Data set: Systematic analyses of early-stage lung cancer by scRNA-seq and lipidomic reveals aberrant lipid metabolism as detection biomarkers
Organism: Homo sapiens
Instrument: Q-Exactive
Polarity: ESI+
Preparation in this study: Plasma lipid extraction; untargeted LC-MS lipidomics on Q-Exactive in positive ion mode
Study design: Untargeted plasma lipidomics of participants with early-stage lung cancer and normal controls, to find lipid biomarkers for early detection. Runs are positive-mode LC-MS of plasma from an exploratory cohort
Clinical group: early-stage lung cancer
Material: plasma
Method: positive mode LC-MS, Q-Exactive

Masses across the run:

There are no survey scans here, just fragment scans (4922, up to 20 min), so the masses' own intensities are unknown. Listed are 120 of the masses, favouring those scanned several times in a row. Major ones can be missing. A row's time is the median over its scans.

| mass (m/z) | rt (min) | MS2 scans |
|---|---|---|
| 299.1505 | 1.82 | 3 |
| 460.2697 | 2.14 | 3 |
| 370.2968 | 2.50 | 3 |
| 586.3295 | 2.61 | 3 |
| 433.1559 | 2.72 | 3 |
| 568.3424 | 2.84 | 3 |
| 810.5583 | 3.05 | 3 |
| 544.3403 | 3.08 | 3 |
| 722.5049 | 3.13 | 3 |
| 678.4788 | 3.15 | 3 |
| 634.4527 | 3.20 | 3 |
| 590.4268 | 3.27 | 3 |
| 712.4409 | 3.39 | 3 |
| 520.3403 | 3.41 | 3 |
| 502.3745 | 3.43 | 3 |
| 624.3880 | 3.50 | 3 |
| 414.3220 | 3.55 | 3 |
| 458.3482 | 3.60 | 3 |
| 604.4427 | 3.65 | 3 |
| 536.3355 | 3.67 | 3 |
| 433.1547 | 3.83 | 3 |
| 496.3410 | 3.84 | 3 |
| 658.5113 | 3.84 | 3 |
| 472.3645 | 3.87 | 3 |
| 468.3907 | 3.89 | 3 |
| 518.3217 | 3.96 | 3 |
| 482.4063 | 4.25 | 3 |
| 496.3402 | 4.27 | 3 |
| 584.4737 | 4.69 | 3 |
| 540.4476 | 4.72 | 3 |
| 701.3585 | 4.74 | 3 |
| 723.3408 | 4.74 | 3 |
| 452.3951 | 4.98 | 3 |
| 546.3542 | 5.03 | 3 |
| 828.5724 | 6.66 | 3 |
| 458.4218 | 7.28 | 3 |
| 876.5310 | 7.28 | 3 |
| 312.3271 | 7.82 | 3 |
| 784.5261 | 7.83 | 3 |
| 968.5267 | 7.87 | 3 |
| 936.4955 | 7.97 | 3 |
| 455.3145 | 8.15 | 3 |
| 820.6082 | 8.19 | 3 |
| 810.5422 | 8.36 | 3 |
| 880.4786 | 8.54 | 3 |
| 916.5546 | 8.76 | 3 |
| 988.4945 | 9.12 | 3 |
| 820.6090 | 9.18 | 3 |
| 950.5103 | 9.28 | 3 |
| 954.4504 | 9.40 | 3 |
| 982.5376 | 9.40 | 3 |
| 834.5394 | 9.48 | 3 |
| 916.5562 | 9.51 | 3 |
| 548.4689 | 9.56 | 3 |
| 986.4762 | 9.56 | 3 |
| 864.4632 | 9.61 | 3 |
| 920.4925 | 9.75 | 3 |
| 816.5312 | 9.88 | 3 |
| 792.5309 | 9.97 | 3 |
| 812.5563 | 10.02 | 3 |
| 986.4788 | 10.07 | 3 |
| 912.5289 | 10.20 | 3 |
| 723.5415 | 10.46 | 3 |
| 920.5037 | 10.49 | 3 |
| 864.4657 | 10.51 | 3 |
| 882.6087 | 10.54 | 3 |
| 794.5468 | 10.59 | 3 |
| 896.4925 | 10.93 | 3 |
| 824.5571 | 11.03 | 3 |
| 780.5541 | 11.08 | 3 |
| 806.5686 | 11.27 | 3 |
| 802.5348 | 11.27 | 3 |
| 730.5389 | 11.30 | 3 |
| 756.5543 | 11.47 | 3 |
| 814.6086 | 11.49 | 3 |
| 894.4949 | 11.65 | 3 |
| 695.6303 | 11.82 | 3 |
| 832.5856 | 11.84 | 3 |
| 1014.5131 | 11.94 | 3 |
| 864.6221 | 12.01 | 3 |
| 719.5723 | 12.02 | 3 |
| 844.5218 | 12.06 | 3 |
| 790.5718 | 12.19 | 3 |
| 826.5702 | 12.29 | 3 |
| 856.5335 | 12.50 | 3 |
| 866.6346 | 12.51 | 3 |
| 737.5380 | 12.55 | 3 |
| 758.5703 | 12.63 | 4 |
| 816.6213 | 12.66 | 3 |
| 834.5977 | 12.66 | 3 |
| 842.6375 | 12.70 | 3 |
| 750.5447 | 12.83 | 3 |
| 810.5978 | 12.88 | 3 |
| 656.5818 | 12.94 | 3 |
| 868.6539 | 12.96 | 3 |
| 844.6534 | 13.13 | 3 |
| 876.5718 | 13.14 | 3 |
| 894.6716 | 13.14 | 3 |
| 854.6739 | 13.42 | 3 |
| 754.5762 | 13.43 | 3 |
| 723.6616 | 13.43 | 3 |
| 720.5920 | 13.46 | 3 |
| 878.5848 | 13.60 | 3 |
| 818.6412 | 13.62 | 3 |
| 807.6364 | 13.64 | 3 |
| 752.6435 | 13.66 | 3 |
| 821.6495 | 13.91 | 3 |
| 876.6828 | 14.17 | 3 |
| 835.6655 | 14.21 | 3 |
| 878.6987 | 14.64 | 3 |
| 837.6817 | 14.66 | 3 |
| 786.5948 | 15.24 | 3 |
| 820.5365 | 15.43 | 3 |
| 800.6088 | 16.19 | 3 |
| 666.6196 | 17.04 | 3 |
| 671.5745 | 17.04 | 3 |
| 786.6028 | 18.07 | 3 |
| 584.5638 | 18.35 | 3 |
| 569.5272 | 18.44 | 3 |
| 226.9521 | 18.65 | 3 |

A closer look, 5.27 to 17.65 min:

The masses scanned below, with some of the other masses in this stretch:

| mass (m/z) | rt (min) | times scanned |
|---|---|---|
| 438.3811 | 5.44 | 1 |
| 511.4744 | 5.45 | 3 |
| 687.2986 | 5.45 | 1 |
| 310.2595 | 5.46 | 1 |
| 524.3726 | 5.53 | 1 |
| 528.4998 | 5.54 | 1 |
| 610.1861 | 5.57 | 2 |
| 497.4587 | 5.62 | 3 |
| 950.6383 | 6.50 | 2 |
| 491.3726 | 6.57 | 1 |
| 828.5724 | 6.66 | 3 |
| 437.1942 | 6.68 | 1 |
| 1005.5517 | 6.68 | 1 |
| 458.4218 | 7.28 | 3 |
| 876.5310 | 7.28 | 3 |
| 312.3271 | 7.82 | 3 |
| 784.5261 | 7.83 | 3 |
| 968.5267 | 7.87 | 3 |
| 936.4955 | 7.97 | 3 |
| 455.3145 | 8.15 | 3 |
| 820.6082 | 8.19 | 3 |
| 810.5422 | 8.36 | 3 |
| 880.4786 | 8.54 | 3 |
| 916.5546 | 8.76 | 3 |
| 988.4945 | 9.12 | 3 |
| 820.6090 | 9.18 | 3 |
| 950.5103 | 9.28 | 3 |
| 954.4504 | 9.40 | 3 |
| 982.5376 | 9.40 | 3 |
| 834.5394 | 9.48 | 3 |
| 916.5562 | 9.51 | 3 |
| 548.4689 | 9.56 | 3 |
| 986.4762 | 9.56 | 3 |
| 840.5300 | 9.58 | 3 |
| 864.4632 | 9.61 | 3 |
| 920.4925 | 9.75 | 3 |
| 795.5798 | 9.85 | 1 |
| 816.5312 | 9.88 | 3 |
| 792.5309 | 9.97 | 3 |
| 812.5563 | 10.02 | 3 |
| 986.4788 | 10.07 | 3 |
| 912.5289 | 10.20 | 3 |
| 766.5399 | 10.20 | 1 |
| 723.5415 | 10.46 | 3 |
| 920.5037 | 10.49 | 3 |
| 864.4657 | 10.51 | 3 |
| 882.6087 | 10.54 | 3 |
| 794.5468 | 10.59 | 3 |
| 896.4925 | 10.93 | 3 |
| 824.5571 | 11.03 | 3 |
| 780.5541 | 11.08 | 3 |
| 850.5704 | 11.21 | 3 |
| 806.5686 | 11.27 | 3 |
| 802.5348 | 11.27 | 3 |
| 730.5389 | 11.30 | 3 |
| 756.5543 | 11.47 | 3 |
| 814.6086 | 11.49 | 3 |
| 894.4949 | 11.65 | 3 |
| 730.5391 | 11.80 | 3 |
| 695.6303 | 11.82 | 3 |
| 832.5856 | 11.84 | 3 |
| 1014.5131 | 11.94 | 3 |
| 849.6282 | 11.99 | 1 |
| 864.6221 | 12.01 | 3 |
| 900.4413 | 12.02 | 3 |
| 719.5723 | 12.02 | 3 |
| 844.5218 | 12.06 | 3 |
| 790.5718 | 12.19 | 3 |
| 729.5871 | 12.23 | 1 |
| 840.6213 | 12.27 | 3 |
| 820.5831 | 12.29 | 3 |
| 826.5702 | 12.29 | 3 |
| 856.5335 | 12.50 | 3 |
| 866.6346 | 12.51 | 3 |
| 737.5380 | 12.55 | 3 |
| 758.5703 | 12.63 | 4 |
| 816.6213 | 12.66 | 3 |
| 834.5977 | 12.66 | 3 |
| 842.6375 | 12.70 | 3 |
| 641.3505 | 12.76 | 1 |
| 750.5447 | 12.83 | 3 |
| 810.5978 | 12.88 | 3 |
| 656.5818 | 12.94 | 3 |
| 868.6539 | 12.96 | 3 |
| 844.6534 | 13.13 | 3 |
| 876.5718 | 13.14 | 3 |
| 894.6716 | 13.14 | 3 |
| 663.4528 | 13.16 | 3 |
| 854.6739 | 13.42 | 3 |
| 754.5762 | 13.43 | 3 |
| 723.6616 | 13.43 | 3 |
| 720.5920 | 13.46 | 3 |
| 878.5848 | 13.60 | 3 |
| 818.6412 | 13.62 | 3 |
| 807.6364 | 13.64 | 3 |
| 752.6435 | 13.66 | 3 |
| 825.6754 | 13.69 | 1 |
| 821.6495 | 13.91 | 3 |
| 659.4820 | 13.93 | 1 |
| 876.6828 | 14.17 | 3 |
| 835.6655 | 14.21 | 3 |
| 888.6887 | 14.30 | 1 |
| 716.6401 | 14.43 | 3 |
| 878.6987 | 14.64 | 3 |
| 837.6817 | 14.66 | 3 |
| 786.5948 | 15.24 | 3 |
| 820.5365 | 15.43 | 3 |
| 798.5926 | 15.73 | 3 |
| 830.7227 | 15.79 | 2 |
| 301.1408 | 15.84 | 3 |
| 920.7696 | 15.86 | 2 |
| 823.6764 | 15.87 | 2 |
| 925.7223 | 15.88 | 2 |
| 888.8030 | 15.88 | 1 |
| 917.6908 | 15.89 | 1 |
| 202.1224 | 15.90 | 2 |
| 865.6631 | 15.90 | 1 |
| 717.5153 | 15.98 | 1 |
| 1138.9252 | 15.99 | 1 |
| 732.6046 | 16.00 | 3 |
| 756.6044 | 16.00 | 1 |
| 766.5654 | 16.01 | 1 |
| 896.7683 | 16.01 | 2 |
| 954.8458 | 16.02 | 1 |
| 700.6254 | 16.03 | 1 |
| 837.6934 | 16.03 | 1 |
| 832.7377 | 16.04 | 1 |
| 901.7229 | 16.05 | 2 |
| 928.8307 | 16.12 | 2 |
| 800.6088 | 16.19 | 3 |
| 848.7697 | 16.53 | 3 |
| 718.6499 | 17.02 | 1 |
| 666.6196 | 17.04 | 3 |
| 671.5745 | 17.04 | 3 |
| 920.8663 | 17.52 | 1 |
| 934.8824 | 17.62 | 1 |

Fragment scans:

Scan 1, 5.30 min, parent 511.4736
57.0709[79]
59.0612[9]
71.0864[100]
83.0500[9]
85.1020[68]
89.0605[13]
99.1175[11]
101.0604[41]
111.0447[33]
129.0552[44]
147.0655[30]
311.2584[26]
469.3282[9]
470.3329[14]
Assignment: The ion is C32H63O4+.
Fragment ions:
57.0709 = C4H9+
71.0864 = C5H11+
83.0500 = C5H7O+
85.1020 = C6H13+
99.1175 = C7H15+
101.0604 = C5H9O2+
111.0447 = C6H7O2+
129.0552 = C6H9O3+
147.0655 = C6H11O4+
311.2584 = C19H35O3+

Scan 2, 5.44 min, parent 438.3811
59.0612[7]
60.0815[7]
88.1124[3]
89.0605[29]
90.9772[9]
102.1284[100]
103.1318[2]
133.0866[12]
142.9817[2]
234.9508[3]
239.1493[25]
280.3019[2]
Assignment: Ion formula probably C23H52NO6+.
Fragment ions:
239.1493 = C10H23O6+

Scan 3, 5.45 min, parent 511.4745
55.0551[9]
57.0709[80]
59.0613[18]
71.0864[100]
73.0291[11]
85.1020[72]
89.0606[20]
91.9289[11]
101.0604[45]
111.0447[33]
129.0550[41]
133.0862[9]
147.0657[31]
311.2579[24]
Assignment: The ion is C32H63O4+. Class: Fatty Acyls.
Fragment ions:
55.0551 = C4H7+
57.0709 = C4H9+
71.0864 = C5H11+
73.0291 = C3H5O2+
85.1020 = C6H13+
101.0604 = C5H9O2+
111.0447 = C6H7O2+
129.0550 = C6H9O3+
147.0657 = C6H11O4+
311.2579 = C19H35O3+

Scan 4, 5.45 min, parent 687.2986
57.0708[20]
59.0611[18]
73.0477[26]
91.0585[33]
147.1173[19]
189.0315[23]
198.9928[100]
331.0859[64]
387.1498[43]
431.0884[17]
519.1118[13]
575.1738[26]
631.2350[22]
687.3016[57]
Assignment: Precursor loses C4H8 to 631.2350. Low-mass fragments fit 147.1173 C11H15+, 59.0611 C2H7N2+, 57.0708 C4H9+.

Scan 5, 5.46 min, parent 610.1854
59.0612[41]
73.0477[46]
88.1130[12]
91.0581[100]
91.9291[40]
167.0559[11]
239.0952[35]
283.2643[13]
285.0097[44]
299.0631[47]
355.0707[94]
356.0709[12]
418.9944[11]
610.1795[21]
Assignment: Reads as siloxane background ion.

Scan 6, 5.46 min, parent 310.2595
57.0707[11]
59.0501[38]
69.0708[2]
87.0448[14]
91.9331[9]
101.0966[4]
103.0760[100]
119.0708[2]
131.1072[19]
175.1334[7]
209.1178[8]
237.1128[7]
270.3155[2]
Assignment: C15H36NO5+; most likely C15H32O5 as [M+NH4]+. No structure assigned.
Fragment ions:
57.0707 = C4H9+
59.0501 = C3H7O+
87.0448 = C4H7O2+
101.0966 = C6H13O+
103.0760 = C5H11O2+
131.1072 = C7H15O2+
Ranked candidates for C15H32O5 [M+NH4]+:
CCCCOCCOCCOCOCCOCCCC (in silico) (0.19)
none of these (0.81)

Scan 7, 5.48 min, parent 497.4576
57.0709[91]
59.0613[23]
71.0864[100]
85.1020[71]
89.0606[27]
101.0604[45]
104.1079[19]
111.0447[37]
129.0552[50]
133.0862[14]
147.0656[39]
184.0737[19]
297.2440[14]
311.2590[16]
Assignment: Low-mass fragments fit 104.1079 C5H14NO+, 89.0606 C4H9O2+, 85.1020 C6H13+, 71.0864 C5H11+, 59.0613 C2H7N2+, 57.0709 C4H9+.

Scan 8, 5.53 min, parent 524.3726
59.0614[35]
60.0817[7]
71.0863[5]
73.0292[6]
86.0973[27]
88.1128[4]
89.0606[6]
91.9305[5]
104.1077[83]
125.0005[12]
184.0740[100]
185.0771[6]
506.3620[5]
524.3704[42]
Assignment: LPC 18:0, C26H54NO7P, [M+H]+; lysophosphatidylcholine by its class-specific fragments.
Fragment ions:
60.0817 = C3H10N+
71.0863 = C5H11+
73.0292 = C3H5O2+
86.0973 = C5H12N+
104.1077 = C5H14NO+
125.0005 = C2H6O4P+
184.0740 = C5H15NO4P+
506.3620 = C26H53NO6P+ loss of H2O
524.3704 = C26H55NO7P+ (precursor)

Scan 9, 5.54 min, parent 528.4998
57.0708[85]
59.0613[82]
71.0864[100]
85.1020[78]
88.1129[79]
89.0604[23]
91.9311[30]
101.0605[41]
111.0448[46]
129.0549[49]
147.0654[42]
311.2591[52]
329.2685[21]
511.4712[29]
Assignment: The ion is C32H66NO4+.
Fragment ions:
57.0708 = C4H9+
71.0864 = C5H11+
85.1020 = C6H13+
101.0605 = C5H9O2+
111.0448 = C6H7O2+
129.0549 = C6H9O3+
147.0654 = C6H11O4+
329.2685 = C19H37O4+
511.4712 = C32H63O4+ loss of NH3

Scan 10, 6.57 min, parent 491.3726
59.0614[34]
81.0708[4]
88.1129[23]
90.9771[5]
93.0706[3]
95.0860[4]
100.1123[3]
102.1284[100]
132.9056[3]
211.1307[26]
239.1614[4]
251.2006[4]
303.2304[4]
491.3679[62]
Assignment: Low-mass fragments fit 102.1284 C6H16N+, 88.1129 C5H14N+, 59.0614 C2H7N2+.

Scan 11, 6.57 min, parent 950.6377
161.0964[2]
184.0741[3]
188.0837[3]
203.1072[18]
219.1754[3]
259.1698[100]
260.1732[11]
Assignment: Ion formula probably C56H88NO11+.
Fragment ions:
203.1072 = C13H15O2+
259.1698 = C17H23O2+

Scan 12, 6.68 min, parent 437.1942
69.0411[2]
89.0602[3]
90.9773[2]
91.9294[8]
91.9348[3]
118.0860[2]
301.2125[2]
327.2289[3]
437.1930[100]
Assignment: Low-mass fragments fit 118.0860 C5H12NO2+, 89.0602 C4H9O2+.

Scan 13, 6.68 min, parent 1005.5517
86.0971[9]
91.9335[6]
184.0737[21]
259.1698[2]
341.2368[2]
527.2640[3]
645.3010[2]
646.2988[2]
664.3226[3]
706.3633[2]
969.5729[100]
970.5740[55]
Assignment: Precursor loses HCl to 969.5729. Low-mass fragments fit 86.0971 C5H12N+.

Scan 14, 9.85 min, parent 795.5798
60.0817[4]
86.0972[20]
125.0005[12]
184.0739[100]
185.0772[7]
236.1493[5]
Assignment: Probably PC 33:1;O2, C41H80NO10P, as [M+NH4]+.
Fragment ions:
60.0817 = C3H10N+
86.0972 = C5H12N+
125.0005 = C2H6O4P+
184.0739 = C5H15NO4P+
236.1493 = C10H22NO5+

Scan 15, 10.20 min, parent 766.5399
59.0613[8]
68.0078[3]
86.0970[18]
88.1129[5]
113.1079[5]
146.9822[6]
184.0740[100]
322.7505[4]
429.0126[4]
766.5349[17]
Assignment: Ion formula probably C41H78NNaO8P+.
Fragment ions:
86.0970 = C5H12N+
88.1129 = C5H14N+
146.9822 = C2H5NaO4P+
766.5349 = C41H78NNaO8P+ (precursor)

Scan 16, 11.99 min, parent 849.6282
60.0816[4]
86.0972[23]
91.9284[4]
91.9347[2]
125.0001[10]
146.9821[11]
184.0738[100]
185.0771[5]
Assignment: Ion formula probably C49H87NO8P+.

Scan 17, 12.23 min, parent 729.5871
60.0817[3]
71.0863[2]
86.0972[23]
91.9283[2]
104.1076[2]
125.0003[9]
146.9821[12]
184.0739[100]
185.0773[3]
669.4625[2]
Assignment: C41H82N2O6P+; most likely C41H81N2O6P as [M+H]+. No structure assigned. Class: Sphingolipids.
Fragment ions:
86.0972 = C5H12N+
125.0003 = C2H6O4P+
184.0739 = C5H15NO4P+

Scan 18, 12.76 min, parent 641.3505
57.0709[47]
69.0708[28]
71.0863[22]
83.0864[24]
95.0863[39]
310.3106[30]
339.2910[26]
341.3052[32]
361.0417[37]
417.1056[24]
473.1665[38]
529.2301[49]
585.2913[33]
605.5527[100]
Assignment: Precursor loses C4H8 to 585.2913. Low-mass fragments fit 95.0863 C7H11+, 83.0864 C6H11+, 71.0863 C5H11+, 69.0708 C5H9+, 57.0709 C4H9+.

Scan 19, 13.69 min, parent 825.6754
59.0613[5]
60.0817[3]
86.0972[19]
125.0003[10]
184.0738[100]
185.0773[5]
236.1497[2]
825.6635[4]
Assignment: Low-mass fragments fit 86.0972 C5H12N+, 59.0613 C2H7N2+.

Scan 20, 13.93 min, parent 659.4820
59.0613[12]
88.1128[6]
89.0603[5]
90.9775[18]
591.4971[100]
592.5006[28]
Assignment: Low-mass fragments fit 89.0603 C4H9O2+, 88.1128 C5H14N+, 59.0613 C2H7N2+.

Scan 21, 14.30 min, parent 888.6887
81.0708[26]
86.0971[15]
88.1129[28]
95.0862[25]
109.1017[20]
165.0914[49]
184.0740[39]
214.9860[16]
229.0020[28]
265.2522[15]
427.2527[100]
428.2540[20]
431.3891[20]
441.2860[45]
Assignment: Low-mass fragments fit 109.1017 C8H13+, 95.0862 C7H11+, 88.1129 C5H14N+, 86.0971 C5H12N+, 81.0708 C6H9+.

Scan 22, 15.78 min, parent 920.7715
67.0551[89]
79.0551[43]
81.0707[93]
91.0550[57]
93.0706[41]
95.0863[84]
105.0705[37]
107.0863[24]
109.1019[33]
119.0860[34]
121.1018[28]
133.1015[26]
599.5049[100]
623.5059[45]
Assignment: [M+NH4]+ of TG 56:8, C59H98O6 (rule-based lipid annotation). Sum composition; the individual chains are not resolved.
Fragment ions:
67.0551 = C5H7+
79.0551 = C6H7+
81.0707 = C6H9+
91.0550 = C7H7+
93.0706 = C7H9+
95.0863 = C7H11+
105.0705 = C8H9+
107.0863 = C8H11+
109.1019 = C8H13+
119.0860 = C9H11+
121.1018 = C9H13+
133.1015 = C10H13+
599.5049 = C39H67O4+
623.5059 = C41H67O4+

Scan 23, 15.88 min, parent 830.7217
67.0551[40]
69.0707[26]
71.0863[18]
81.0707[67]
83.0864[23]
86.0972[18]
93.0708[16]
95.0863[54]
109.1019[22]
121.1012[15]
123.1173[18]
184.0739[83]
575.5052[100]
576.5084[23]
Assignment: Low-mass fragments fit 123.1173 C9H15+, 109.1019 C8H13+, 95.0863 C7H11+, 93.0708 C7H9+, 86.0972 C5H12N+, 83.0864 C6H11+, 81.0707 C6H9+, 71.0863 C5H11+, 69.0707 C5H9+, 67.0551 C5H7+.

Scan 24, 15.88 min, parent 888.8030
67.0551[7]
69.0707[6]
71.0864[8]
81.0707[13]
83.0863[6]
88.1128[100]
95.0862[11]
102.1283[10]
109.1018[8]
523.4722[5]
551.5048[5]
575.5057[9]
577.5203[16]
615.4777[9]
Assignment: Ion formula probably C56H106NO6+.
Fragment ions:
67.0551 = C5H7+
69.0707 = C5H9+
71.0864 = C5H11+
81.0707 = C6H9+
83.0863 = C6H11+
95.0862 = C7H11+
109.1018 = C8H13+
523.4722 = C33H63O4+
551.5048 = C35H67O4+
575.5057 = C37H67O4+
577.5203 = C37H69O4+

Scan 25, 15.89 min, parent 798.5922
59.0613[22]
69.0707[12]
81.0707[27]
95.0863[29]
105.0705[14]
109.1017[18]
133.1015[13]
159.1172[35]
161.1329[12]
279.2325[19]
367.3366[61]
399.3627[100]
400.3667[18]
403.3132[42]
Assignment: Low-mass fragments fit 109.1017 C8H13+, 105.0705 C8H9+, 95.0863 C7H11+, 81.0707 C6H9+, 69.0707 C5H9+, 59.0613 C2H7N2+.

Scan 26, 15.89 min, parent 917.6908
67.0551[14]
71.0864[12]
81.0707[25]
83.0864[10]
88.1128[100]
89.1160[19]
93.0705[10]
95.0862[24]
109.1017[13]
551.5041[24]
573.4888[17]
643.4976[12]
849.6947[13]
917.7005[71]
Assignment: Low-mass fragments fit 109.1017 C8H13+, 95.0862 C7H11+, 93.0705 C7H9+, 88.1128 C5H14N+, 83.0864 C6H11+, 81.0707 C6H9+, 71.0864 C5H11+, 67.0551 C5H7+.

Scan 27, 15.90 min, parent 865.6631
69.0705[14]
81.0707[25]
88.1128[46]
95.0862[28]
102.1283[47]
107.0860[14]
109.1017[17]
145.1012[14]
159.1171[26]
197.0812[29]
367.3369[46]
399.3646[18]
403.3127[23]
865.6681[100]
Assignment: Ion formula probably C53H94KO6+. Another ion of the same compound would help confirm this.
Fragment ions:
69.0705 = C5H9+
81.0707 = C6H9+
95.0862 = C7H11+
107.0860 = C8H11+
109.1017 = C8H13+
145.1012 = C11H13+
159.1171 = C12H15+
197.0812 = C10H13O4+
367.3369 = C27H43+
399.3646 = C28H47O+
865.6681 = C53H94KO6+ (precursor)

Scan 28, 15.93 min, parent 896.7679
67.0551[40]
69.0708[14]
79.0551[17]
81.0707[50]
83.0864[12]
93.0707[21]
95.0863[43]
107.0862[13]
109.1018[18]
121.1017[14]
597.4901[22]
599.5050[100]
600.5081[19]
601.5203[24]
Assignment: Lipid: TG 54:6 (C57H98O6, [M+NH4]+). Only the total of carbons and double bonds is known.
Fragment ions:
67.0551 = C5H7+
69.0708 = C5H9+
79.0551 = C6H7+
81.0707 = C6H9+
83.0864 = C6H11+
93.0707 = C7H9+
95.0863 = C7H11+
107.0862 = C8H11+
109.1018 = C8H13+
121.1017 = C9H13+
597.4901 = C39H65O4+
599.5050 = C39H67O4+
601.5203 = C39H69O4+

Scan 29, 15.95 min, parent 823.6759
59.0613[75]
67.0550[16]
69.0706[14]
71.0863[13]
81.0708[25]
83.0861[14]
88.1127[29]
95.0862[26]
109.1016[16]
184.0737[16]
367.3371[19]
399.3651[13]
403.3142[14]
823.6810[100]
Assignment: Ion formula probably C51H92NaO6+. A better scan would help confirm this.
Fragment ions:
67.0550 = C5H7+
69.0706 = C5H9+
71.0863 = C5H11+
81.0708 = C6H9+
83.0861 = C6H11+
95.0862 = C7H11+
109.1016 = C8H13+
823.6810 = C51H92NaO6+ (precursor)

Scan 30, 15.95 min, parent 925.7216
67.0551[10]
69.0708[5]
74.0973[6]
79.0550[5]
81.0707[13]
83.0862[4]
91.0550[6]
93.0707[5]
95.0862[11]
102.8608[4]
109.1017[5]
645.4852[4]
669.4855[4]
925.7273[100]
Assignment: Appears at about the same time as scan 22, and the two masses fit one molecule, C59H98O6, as [M+NH4]+ there and [M+Na]+ here. So this ion is probably C59H98NaO6+.
Fragment ions:
67.0551 = C5H7+
69.0708 = C5H9+
79.0550 = C6H7+
81.0707 = C6H9+
83.0862 = C6H11+
91.0550 = C7H7+
93.0707 = C7H9+
95.0862 = C7H11+
109.1017 = C8H13+
645.4852 = C41H66NaO4+
669.4855 = C43H66NaO4+
925.7273 = C59H98NaO6+ (precursor)

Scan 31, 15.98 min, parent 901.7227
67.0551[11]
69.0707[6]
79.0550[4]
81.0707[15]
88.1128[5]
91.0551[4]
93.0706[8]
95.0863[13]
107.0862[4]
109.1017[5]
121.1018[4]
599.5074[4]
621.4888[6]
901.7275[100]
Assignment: Comes out with scan 28, and the two masses fit one molecule, C57H98O6, as [M+NH4]+ there and [M+Na]+ here. That would make the ion C57H98NaO6+.
Fragment ions:
67.0551 = C5H7+
69.0707 = C5H9+
79.0550 = C6H7+
81.0707 = C6H9+
91.0551 = C7H7+
93.0706 = C7H9+
95.0863 = C7H11+
107.0862 = C8H11+
109.1017 = C8H13+
121.1018 = C9H13+
901.7275 = C57H98NaO6+ (precursor)

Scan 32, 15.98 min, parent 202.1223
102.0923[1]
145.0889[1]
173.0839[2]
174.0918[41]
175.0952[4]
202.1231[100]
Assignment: Tentatively 6-ethoxy-2,4-dimethylquinoline, CCOc1ccc2nc(C)cc(C)c2c1 (C13H15NO, [M+H]+).
Fragment ions:
174.0918 = C11H12NO+ loss of C2H4
202.1231 = C13H16NO+ (precursor)
Ranked candidates for C13H15NO [M+H]+:
6-ethoxy-2,4-dimethylquinoline, CCOc1ccc2nc(C)cc(C)c2c1 (0.67)
none of these (0.33)

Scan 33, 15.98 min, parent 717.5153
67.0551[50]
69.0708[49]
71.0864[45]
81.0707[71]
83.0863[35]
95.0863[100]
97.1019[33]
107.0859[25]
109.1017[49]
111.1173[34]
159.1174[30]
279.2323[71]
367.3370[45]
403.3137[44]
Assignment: Low-mass fragments fit 111.1173 C8H15+, 109.1017 C8H13+, 107.0859 C8H11+, 97.1019 C7H13+, 95.0863 C7H11+, 83.0863 C6H11+, 81.0707 C6H9+, 71.0864 C5H11+, 69.0708 C5H9+, 67.0551 C5H7+.

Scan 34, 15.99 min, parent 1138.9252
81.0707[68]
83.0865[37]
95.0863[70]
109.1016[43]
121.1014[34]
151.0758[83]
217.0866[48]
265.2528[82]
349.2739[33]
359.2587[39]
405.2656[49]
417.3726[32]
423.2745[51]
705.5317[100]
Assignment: Low-mass fragments fit 109.1016 C8H13+, 95.0863 C7H11+, 83.0865 C6H11+, 81.0707 C6H9+.

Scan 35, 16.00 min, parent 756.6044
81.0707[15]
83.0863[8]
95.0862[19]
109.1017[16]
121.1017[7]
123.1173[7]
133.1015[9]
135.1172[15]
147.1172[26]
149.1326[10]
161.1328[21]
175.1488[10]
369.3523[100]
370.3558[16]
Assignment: Low-mass fragments fit 123.1173 C9H15+, 121.1017 C9H13+, 109.1017 C8H13+, 95.0862 C7H11+, 83.0863 C6H11+, 81.0707 C6H9+. Tentative formulas, best first: C43H82NO9+, score 0.13.

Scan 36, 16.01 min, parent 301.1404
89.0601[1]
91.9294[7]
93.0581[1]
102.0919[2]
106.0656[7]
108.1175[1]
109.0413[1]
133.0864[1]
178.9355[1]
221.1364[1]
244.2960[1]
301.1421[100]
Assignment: Ion formula probably C16H22NaO4+. A better scan would help confirm this.

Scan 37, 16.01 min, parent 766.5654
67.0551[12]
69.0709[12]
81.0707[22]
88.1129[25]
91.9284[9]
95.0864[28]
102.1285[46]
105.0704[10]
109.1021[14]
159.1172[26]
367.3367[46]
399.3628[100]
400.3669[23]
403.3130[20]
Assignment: Low-mass fragments fit 109.1021 C8H13+, 105.0704 C8H9+, 102.1285 C6H16N+, 95.0864 C7H11+, 88.1129 C5H14N+, 81.0707 C6H9+, 69.0709 C5H9+, 67.0551 C5H7+.

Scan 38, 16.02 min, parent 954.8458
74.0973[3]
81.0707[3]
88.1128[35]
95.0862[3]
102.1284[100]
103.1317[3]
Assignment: Low-mass fragments fit 102.1284 C6H16N+, 88.1128 C5H14N+.

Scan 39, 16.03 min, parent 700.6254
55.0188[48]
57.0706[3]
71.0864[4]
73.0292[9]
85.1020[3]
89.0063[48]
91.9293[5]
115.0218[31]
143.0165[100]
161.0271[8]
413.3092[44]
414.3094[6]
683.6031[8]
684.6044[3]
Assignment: Ion formula probably C42H86NO4S+.
Fragment ions:
55.0188 = C3H3O+
71.0864 = C5H11+
73.0292 = C3H5O2+
89.0063 = C3H5OS+
115.0218 = C5H7OS+
143.0165 = C6H7O2S+
161.0271 = C6H9O3S+
683.6031 = C42H83O4S+ loss of NH3
Ranked candidates for C42H82O4S [M+NH4]+:
CC(C)CCCCCCCCCCCCCCCOC(=O)CCSCCC(=O)OCCCCCCCCCCCCCCCC(C)C (0.20)
octadecyl 3-(3-octadecoxy-3-oxopropyl)sulfanylpropanoate, CCCCCCCCCCCCCCCCCCOC(=O)CCSCCC(=O)OCCCCCCCCCCCCCCCCCC (0.11)
CCCCCCCCC(CCCCCCCC)COC(=O)CCSCCC(=O)OCC(CCCCCCCC)CCCCCCCC (0.07)
none of these (0.62)

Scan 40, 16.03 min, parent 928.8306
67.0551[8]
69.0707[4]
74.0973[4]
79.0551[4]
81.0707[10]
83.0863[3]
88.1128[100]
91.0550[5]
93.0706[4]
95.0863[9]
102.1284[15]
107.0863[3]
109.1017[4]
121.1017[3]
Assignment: Ion formula probably C59H110NO6+.
Fragment ions:
67.0551 = C5H7+
79.0551 = C6H7+
81.0707 = C6H9+
91.0550 = C7H7+
93.0706 = C7H9+
95.0863 = C7H11+

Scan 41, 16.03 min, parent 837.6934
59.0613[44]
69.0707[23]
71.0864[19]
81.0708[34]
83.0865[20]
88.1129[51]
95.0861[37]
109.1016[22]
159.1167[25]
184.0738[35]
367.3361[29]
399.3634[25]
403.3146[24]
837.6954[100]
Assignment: Low-mass fragments fit 109.1016 C8H13+, 95.0861 C7H11+, 88.1129 C5H14N+, 83.0865 C6H11+, 81.0708 C6H9+, 71.0864 C5H11+, 69.0707 C5H9+, 59.0613 C2H7N2+.

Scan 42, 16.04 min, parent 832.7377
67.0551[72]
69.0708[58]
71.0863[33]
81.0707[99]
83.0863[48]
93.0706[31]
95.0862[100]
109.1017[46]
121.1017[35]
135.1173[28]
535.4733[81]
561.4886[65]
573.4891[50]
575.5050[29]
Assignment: Lipid: TG 49:3 (C52H94O6, [M+NH4]+).
Fragment ions:
67.0551 = C5H7+
69.0708 = C5H9+
71.0863 = C5H11+
81.0707 = C6H9+
83.0863 = C6H11+
93.0706 = C7H9+
95.0862 = C7H11+
109.1017 = C8H13+
121.1017 = C9H13+
135.1173 = C10H15+
535.4733 = C34H63O4+
561.4886 = C36H65O4+
573.4891 = C37H65O4+
575.5050 = C37H67O4+

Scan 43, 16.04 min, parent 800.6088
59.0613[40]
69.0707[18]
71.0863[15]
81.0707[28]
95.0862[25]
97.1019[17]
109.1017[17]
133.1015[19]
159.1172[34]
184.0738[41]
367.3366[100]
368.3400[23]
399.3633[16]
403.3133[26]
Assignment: Low-mass fragments fit 109.1017 C8H13+, 97.1019 C7H13+, 95.0862 C7H11+, 81.0707 C6H9+, 71.0863 C5H11+, 69.0707 C5H9+, 59.0613 C2H7N2+.

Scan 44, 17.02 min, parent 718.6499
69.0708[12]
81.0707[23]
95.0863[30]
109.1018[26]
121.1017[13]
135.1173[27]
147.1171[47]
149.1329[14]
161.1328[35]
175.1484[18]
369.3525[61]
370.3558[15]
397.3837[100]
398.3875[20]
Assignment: CE 22:4, C49H80O2, [M+NH4]+; cholesteryl ester by its class-specific fragments. The chain is known only by its carbons and double bonds.
Fragment ions:
69.0708 = C5H9+
81.0707 = C6H9+
95.0863 = C7H11+
109.1018 = C8H13+
121.1017 = C9H13+
135.1173 = C10H15+
147.1171 = C11H15+
149.1329 = C11H17+
161.1328 = C12H17+
175.1484 = C13H19+
369.3525 = C27H45+
397.3837 = C29H49+

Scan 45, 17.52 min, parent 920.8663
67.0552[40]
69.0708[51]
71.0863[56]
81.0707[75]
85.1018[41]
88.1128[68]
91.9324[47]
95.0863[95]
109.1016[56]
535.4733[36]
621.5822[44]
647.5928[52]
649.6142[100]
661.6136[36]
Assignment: The ion is C58H114NO6+. Class: Glycerolipids.
Fragment ions:
67.0552 = C5H7+
69.0708 = C5H9+
71.0863 = C5H11+
81.0707 = C6H9+
85.1018 = C6H13+
95.0863 = C7H11+
109.1016 = C8H13+
535.4733 = C34H63O4+
621.5822 = C40H77O4+
649.6142 = C42H81O4+
661.6136 = C43H81O4+

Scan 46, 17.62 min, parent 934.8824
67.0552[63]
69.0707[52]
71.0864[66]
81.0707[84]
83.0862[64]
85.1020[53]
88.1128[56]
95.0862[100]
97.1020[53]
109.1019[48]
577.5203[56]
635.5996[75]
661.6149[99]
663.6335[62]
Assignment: The ion is C59H116NO6+.
Fragment ions:
67.0552 = C5H7+
69.0707 = C5H9+
71.0864 = C5H11+
81.0707 = C6H9+
83.0862 = C6H11+
85.1020 = C6H13+
95.0862 = C7H11+
97.1020 = C7H13+
109.1019 = C8H13+
577.5203 = C37H69O4+
635.5996 = C41H79O4+
661.6149 = C43H81O4+
663.6335 = C43H83O4+

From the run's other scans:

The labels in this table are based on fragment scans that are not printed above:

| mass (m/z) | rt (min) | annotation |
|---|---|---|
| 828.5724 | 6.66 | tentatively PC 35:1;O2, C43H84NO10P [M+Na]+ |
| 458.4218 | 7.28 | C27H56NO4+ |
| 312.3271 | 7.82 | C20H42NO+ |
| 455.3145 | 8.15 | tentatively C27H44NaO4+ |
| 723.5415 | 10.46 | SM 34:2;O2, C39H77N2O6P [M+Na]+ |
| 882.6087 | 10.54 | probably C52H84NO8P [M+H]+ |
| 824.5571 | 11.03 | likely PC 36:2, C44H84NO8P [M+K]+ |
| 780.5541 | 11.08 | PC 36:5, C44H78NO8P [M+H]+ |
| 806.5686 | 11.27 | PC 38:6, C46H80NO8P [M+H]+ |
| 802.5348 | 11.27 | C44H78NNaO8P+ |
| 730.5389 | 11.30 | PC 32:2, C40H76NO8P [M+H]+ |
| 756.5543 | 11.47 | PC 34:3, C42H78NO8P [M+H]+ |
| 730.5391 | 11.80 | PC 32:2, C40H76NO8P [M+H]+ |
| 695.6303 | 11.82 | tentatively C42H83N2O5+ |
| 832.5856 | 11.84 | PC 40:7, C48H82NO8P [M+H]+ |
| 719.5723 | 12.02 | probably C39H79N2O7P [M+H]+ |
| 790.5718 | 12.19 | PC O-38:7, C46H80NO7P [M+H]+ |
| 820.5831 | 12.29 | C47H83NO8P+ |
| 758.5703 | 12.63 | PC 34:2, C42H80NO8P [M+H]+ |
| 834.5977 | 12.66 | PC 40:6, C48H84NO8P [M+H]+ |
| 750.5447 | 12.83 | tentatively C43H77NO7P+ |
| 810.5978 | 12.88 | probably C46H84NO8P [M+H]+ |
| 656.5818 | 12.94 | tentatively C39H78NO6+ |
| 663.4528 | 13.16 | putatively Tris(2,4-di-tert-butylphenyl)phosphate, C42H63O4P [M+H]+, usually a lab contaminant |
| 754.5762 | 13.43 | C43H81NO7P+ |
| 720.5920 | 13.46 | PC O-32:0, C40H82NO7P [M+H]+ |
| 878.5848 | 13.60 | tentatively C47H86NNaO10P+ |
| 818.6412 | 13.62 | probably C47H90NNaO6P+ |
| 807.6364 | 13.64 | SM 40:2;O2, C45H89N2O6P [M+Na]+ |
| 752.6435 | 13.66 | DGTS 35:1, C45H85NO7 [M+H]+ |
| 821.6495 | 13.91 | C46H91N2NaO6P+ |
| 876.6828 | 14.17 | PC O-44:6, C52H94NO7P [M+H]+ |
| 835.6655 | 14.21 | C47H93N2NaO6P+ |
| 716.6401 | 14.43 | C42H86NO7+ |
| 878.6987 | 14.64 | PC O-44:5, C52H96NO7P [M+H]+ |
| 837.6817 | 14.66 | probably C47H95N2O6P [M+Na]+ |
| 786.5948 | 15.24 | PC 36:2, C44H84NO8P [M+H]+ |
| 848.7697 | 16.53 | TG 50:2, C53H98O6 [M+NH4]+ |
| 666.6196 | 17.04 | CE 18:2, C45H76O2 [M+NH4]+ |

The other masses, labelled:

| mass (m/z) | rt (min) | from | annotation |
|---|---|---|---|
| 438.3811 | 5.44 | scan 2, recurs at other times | tentatively C23H52NO6+ (perhaps background, or a peak's tail) |
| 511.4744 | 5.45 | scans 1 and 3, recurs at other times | C32H63O4+ (perhaps background, or a peak's tail) |
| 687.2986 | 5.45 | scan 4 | not assigned |
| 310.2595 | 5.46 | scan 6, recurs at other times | probably C15H32O5 [M+NH4]+ (perhaps background, or a peak's tail) |
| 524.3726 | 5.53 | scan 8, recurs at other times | LPC 18:0, C26H54NO7P [M+H]+ (perhaps background, or a peak's tail) |
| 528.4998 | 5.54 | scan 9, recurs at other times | C32H66NO4+ (perhaps background, or a peak's tail) |
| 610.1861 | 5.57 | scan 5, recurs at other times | probably a siloxane background ion (perhaps background, or a peak's tail) |
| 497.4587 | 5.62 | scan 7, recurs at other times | not assigned (perhaps background, or a peak's tail) |
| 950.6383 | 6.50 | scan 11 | tentatively C56H88NO11+ |
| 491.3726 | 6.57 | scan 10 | not assigned |
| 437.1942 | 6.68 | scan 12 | not assigned |
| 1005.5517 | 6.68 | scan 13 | not assigned |
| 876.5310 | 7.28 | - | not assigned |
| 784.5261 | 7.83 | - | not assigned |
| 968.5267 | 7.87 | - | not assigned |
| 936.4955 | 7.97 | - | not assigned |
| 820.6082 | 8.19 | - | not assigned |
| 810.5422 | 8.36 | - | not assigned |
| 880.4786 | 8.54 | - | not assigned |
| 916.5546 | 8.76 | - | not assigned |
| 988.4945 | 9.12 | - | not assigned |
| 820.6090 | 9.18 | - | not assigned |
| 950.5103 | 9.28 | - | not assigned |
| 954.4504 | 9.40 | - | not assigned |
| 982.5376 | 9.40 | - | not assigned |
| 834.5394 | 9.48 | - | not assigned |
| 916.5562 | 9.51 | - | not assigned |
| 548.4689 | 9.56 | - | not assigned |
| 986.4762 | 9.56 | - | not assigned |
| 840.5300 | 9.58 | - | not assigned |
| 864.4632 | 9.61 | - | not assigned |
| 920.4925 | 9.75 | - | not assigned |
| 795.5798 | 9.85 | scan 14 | likely PC 33:1;O2, C41H80NO10P [M+NH4]+ |
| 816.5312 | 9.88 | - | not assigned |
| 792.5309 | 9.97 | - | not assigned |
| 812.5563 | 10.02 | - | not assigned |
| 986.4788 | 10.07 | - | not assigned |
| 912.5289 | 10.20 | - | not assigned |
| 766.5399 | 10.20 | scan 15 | tentatively C41H78NNaO8P+ |
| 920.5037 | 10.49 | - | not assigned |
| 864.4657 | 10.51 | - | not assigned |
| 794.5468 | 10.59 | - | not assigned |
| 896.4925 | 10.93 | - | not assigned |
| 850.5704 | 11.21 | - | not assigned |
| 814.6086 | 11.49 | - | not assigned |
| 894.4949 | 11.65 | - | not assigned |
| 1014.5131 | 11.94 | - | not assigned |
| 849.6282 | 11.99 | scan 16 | perhaps an isotope peak of C49H87NO8P+ |
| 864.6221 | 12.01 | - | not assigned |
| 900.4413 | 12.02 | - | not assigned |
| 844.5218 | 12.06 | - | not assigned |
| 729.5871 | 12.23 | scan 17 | probably C41H81N2O6P [M+H]+ |
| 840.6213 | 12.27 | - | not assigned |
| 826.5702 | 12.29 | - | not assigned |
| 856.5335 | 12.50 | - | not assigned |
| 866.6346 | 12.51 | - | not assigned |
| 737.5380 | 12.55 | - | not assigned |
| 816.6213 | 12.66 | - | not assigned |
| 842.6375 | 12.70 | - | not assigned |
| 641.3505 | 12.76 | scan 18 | not assigned |
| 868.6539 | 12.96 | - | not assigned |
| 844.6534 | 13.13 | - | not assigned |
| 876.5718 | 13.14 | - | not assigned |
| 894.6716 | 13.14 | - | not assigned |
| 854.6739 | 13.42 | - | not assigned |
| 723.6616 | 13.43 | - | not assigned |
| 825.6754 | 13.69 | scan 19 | not assigned |
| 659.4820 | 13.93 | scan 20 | not assigned |
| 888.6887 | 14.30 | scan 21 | not assigned |
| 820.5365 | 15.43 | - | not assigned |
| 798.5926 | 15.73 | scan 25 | not assigned |
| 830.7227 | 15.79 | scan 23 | not assigned |
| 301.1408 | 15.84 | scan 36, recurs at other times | tentatively C16H22NaO4+ (perhaps background, or a peak's tail) |
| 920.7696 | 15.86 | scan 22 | TG 56:8, C59H98O6 [M+NH4]+ |
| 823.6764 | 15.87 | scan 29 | tentatively C51H92NaO6+ |
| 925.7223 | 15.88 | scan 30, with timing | probably [M+Na]+ of the molecule that gives 920.7696 (TG 56:8) |
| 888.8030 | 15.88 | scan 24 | tentatively C56H106NO6+ |
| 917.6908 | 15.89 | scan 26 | not assigned |
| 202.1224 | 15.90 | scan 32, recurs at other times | tentatively 6-ethoxy-2,4-dimethylquinoline, C13H15NO [M+H]+ (perhaps background, or a peak's tail) |
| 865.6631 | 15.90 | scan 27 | tentatively C53H94KO6+ |
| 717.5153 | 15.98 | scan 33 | not assigned |
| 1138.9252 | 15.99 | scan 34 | not assigned |
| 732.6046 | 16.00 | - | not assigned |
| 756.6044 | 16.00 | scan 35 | not assigned |
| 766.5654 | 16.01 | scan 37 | not assigned |
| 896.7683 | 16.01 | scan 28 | TG 54:6, C57H98O6 [M+NH4]+ |
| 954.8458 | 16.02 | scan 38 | not assigned |
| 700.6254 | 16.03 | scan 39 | tentatively C42H86NO4S+ |
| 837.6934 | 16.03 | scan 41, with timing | probably [M+Na]+ of the molecule that gives 832.7377 (TG 49:3) |
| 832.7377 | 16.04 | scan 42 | TG 49:3, C52H94O6 [M+NH4]+ |
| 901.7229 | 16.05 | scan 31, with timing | probably [M+Na]+ of the molecule that gives 896.7683 (TG 54:6) |
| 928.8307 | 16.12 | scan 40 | tentatively C59H110NO6+ |
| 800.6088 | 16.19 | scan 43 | not assigned |
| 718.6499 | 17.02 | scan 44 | CE 22:4, C49H80O2 [M+NH4]+ |
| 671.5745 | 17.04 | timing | probably [M+Na]+ of the molecule that gives 666.6196 (CE 18:2) |
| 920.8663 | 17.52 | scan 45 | C58H114NO6+ |
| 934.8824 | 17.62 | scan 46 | C59H116NO6+ |

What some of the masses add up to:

- At 15.86 min, 2 masses probably come from one molecule, TG 56:8 (C59H98O6): 920.7696 [M+NH4]+ and 925.7223 [M+Na]+.
- At 16.01 min, 2 masses probably come from one molecule, TG 54:6 (C57H98O6): 896.7683 [M+NH4]+ and 901.7229 [M+Na]+.
- At 16.04 min, 2 masses probably come from one molecule, TG 49:3 (C52H94O6): 832.7377 [M+NH4]+ and 837.6934 [M+Na]+.
- At 17.04 min, 2 masses probably come from one molecule, CE 18:2 (C45H76O2): 666.6196 [M+NH4]+ and 671.5745 [M+Na]+.